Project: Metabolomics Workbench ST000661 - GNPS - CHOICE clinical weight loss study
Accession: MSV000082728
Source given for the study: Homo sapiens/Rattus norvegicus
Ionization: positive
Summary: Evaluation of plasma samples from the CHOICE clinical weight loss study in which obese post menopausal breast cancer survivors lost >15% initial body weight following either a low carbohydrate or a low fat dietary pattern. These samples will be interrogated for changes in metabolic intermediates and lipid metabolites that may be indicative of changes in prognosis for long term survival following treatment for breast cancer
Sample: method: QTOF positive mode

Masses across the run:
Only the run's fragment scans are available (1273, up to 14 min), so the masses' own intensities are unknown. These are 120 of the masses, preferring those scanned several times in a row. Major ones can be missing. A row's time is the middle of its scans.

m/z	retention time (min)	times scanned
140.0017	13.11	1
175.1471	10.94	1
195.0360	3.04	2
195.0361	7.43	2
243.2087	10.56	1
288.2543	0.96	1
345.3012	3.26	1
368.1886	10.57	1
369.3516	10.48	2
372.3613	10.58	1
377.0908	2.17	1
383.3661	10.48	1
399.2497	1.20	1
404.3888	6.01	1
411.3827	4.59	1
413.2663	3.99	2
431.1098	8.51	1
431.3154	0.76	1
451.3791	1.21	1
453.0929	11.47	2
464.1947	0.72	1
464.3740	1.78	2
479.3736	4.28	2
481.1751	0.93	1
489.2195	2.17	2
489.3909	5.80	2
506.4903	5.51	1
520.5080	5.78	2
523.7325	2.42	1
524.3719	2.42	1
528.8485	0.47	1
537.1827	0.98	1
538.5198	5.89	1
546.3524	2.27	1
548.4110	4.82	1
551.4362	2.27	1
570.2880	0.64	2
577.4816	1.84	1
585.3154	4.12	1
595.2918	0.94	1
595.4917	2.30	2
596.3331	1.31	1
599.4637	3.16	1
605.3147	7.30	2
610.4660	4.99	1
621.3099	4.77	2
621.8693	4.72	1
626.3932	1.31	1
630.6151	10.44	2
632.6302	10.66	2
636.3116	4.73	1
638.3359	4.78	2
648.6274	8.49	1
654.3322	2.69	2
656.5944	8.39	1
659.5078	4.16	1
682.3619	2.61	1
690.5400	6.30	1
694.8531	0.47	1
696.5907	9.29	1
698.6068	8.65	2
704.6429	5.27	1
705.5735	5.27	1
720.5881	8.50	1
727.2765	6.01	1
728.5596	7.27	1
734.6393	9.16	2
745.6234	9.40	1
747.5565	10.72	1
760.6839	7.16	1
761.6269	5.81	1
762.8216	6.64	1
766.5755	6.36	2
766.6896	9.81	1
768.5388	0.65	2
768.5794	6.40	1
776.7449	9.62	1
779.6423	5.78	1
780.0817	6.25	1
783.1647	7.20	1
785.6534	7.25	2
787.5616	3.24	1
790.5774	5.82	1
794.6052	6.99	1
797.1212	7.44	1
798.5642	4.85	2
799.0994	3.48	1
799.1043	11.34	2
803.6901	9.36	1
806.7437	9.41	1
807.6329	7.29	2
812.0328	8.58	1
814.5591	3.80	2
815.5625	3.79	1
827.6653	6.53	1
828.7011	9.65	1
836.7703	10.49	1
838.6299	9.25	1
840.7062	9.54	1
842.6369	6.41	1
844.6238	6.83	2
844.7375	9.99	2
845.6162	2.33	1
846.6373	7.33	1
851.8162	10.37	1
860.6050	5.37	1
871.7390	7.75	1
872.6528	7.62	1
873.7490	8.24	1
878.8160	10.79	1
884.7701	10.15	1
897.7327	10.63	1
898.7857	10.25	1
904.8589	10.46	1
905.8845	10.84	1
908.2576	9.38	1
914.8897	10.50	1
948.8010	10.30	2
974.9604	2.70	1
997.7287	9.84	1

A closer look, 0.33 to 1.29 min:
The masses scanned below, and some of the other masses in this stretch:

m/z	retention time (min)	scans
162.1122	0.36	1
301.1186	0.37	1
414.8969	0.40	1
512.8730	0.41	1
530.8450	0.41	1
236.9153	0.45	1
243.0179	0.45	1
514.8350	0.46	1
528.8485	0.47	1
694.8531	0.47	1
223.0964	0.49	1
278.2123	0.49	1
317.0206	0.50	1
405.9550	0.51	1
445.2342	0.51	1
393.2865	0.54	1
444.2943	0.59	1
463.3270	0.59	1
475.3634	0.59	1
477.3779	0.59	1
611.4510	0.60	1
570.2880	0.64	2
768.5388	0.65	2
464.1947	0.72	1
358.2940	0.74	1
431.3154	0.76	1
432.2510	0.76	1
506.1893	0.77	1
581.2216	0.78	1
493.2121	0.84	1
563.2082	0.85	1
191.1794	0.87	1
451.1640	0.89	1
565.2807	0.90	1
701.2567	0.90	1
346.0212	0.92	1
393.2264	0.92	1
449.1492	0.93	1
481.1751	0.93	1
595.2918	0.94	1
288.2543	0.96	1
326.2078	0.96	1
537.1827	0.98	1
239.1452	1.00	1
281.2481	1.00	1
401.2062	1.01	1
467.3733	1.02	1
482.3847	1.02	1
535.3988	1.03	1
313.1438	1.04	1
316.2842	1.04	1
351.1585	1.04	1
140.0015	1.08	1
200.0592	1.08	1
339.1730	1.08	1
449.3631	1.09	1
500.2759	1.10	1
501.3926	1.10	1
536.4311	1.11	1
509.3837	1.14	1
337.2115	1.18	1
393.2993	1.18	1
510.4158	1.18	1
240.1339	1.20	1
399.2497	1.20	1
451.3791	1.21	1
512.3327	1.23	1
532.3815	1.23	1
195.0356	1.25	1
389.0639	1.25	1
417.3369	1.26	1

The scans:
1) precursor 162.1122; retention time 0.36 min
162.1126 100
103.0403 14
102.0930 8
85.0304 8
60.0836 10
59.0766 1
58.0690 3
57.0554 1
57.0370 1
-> Ion formula probably C7H16NO3+. This scan alone may not settle the call.

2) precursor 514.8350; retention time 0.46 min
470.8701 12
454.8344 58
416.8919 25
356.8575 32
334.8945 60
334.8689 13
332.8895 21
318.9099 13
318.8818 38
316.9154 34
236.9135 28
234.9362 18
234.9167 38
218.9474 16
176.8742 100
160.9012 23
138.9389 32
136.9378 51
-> Likely inorganic or metal-containing ion. (p = 0.80)

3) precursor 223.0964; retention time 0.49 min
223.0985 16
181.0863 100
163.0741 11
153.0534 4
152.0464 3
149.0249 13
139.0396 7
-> Ion formula C12H15O4+; adduct and structure open. This scan alone may not settle the call. (p = 0.98).
Peak formulas, by exact mass: m/z 223.0985 C12H15O4+ precursor; m/z 181.0863 C10H13O3+ (loss of C2H2O); m/z 139.0396 C7H7O3+ (loss of C5H8O)

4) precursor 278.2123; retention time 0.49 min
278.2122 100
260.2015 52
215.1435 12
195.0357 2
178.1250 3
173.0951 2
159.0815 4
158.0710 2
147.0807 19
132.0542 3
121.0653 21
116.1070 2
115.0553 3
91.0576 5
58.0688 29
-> Neutral losses: H2O to 260.2015. By mass alone: 121.0653 C8H9O+. Formula: undetermined. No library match.

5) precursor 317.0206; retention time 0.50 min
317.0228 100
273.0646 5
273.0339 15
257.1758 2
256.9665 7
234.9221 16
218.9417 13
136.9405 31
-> Likely inorganic or metal-containing ion. (p = 0.65)

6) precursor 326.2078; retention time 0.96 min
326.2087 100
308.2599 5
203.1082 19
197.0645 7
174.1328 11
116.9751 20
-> Ion formula probably C19H29NNaO2+. Another ion of the same compound would help confirm this.

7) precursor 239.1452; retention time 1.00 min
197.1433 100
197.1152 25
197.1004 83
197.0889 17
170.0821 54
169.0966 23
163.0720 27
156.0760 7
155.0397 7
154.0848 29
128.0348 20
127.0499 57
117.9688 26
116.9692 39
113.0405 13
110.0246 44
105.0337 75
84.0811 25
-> Formula: undetermined. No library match.

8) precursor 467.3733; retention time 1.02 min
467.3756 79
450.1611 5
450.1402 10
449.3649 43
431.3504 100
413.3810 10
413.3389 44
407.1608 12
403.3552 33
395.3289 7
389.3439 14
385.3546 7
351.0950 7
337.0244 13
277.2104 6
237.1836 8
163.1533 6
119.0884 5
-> Ion formula probably C28H51O5+. This scan alone may not settle the call. (p = 0.78).
Peak formulas, by exact mass: m/z 467.3756 C28H51O5+ precursor; m/z 449.3649 C28H49O4+ (loss of H2O); m/z 431.3504 C28H47O3+ (loss of 2 H2O); m/z 403.3552 C27H47O2+ (loss of CH2O2 + H2O); m/z 389.3439 C26H45O2+ (loss of C2H6O3)

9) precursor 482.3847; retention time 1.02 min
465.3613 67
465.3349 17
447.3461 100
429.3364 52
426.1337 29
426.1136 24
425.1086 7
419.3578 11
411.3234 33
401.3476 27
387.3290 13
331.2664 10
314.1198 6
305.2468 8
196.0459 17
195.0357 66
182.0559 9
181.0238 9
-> Ion formula probably C28H52NO5+. This scan alone may not settle the call.

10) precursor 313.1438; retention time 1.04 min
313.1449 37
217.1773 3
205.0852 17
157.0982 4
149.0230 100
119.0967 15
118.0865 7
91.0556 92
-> Likely Benzyl butyl phthalate, CCCCOC(=O)c1ccccc1C(=O)OCc1ccccc1 or a close isomer (C19H20O4, [M+H]+). (p = 0.80). Class: Benzene and substituted derivatives. This scan alone may not settle the call.
Peak formulas, by exact mass: m/z 313.1449 C19H21O4+ precursor; m/z 205.0852 C12H13O3+; m/z 149.0230 C8H5O3+

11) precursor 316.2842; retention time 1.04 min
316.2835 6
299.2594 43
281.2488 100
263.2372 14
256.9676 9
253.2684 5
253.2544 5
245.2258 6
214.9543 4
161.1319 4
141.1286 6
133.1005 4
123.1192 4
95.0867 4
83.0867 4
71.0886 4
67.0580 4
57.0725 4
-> Ion formula probably C18H38NO3+. Another ion of the same compound would help confirm this. (p = 0.75).
Peak formulas, by exact mass: m/z 316.2835 C18H38NO3+ precursor; m/z 299.2594 C18H35O3+ (loss of NH3); m/z 281.2488 C18H33O2+ (loss of H2O + NH3); m/z 263.2372 C18H31O+ (loss of 2 H2O + NH3); m/z 245.2258 C18H29+; m/z 161.1319 C12H17+; m/z 133.1005 C10H13+

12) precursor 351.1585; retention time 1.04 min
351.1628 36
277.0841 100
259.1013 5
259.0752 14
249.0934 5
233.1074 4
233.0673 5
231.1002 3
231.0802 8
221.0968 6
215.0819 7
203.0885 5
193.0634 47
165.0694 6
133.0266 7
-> Formula candidates: C14H27N2O6S+ 0.19. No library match.

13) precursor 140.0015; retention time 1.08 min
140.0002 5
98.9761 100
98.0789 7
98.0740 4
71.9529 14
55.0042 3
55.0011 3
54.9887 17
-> Likely inorganic or metal-containing ion. (p = 0.80)

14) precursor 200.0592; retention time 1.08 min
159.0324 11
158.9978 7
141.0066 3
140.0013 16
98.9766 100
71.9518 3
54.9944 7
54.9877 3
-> Likely calcium adduct ion: CaC7H14NO3+. (p = 0.58)

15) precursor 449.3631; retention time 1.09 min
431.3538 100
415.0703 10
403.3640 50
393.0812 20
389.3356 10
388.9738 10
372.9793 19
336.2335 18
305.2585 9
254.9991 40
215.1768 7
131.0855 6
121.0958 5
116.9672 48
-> Ion formula C28H49O4+; adduct and structure open.

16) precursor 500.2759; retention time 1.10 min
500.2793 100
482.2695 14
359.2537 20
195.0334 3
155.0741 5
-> Ion formula C25H43NO7P+; adduct and structure open. This scan alone may not settle the call.

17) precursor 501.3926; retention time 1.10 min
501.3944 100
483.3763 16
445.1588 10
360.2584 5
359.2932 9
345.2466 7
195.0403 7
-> Ion formula probably C32H53O4+. This scan alone may not settle the call.

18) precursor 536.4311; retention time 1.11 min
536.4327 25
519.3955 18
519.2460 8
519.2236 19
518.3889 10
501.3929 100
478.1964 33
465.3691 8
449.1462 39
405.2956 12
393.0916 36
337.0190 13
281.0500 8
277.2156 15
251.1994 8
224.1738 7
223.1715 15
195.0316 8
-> Ion formula probably C32H58NO5+.

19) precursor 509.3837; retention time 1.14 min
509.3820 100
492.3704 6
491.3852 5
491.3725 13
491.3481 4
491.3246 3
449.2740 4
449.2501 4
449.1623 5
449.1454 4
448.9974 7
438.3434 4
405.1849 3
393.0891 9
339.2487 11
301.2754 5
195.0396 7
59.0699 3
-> Ion formula probably C30H53O6+.

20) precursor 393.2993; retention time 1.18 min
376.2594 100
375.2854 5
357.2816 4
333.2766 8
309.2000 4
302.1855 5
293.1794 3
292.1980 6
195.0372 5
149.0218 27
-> Formula: undetermined. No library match.

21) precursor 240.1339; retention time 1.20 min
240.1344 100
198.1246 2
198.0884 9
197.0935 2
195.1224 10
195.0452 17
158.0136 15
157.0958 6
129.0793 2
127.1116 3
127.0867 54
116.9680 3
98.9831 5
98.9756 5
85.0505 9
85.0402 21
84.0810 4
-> By mass alone: 127.0867 C6H11N2O+, 85.0402 C3H5N2O+, 84.0810 C5H10N+. Formula: undetermined. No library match.

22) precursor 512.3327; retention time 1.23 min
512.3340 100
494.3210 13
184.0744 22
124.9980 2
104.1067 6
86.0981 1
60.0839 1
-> Ion formula probably C24H51NO8P+. (p = 0.74). Class: Glycerophospholipids. This scan alone may not settle the call.
Peak formulas, by exact mass: m/z 512.3340 C24H51NO8P+ precursor; m/z 184.0744 C5H15NO4P+; m/z 104.1067 C5H14NO+

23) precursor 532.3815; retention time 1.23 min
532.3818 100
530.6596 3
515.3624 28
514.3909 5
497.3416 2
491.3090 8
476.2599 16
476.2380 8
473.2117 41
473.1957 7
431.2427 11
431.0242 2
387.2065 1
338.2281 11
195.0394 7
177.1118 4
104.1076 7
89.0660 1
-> Ion formula probably C28H54NO8+. This scan alone may not settle the call.

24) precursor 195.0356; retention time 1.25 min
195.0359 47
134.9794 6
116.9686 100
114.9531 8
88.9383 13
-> Likely inorganic or metal-containing ion. (p = 0.80)

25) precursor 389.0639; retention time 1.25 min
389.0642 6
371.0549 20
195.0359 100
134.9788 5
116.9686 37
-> The ion at 195.0359 would be the monomer if this is a proton-bound dimer. Neutral losses: H2O to 371.0549. Formula: undetermined. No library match.

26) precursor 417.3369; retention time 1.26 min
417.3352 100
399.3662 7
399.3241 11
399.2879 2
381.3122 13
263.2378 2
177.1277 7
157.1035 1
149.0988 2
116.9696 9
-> Ion formula probably C27H45O3+.

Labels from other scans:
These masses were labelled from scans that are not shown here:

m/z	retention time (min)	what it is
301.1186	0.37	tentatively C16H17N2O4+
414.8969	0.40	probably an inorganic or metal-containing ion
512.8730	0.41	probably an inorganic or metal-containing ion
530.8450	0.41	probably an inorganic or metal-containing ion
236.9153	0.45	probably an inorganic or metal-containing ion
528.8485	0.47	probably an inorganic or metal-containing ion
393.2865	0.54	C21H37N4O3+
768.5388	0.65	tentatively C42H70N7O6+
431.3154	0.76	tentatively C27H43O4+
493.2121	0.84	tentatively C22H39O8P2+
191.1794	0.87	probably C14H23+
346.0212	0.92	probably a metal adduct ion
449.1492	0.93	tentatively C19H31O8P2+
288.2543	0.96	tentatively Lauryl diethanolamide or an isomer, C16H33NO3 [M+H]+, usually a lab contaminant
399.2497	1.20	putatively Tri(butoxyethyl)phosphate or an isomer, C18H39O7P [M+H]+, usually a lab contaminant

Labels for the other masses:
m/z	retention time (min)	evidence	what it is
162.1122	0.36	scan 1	tentatively C7H16NO3+
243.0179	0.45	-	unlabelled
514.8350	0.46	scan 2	probably an inorganic or metal-containing ion
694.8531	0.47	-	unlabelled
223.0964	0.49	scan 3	probably C12H15O4+
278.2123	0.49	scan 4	unlabelled
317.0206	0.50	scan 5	probably an inorganic or metal-containing ion
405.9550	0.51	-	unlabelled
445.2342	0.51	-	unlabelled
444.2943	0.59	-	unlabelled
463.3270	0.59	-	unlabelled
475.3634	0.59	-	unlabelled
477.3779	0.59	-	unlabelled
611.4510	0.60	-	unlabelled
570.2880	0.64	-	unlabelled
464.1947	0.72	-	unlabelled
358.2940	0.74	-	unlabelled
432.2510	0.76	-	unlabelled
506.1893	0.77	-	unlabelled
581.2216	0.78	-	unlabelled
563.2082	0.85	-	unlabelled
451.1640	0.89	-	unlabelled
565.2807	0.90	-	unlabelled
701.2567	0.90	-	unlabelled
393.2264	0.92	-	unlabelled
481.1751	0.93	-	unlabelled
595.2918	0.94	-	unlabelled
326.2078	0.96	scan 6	tentatively C19H29NNaO2+
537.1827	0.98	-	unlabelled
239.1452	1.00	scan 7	unlabelled
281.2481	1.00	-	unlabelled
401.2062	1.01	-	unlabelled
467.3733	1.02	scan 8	tentatively C28H51O5+
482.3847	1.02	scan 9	tentatively C28H52NO5+
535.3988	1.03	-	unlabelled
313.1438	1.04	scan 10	likely Benzyl butyl phthalate or an isomer, C19H20O4 [M+H]+, usually a lab contaminant
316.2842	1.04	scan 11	tentatively C18H38NO3+
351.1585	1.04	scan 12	unlabelled
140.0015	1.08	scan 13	probably an inorganic or metal-containing ion
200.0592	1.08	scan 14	probably a calcium adduct ion
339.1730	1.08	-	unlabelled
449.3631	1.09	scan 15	probably C28H49O4+
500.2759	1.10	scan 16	probably C25H43NO7P+
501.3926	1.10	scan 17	tentatively C32H53O4+
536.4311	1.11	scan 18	tentatively C32H58NO5+
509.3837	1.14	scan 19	tentatively C30H53O6+
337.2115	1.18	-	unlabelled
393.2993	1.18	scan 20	unlabelled
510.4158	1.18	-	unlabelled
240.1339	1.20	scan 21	unlabelled
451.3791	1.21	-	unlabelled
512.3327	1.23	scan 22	tentatively C24H51NO8P+
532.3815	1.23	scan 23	tentatively C28H54NO8+
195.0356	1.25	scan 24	probably an inorganic or metal-containing ion
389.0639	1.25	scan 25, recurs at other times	unlabelled (perhaps background, or a peak's tail)
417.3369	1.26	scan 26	tentatively C27H45O3+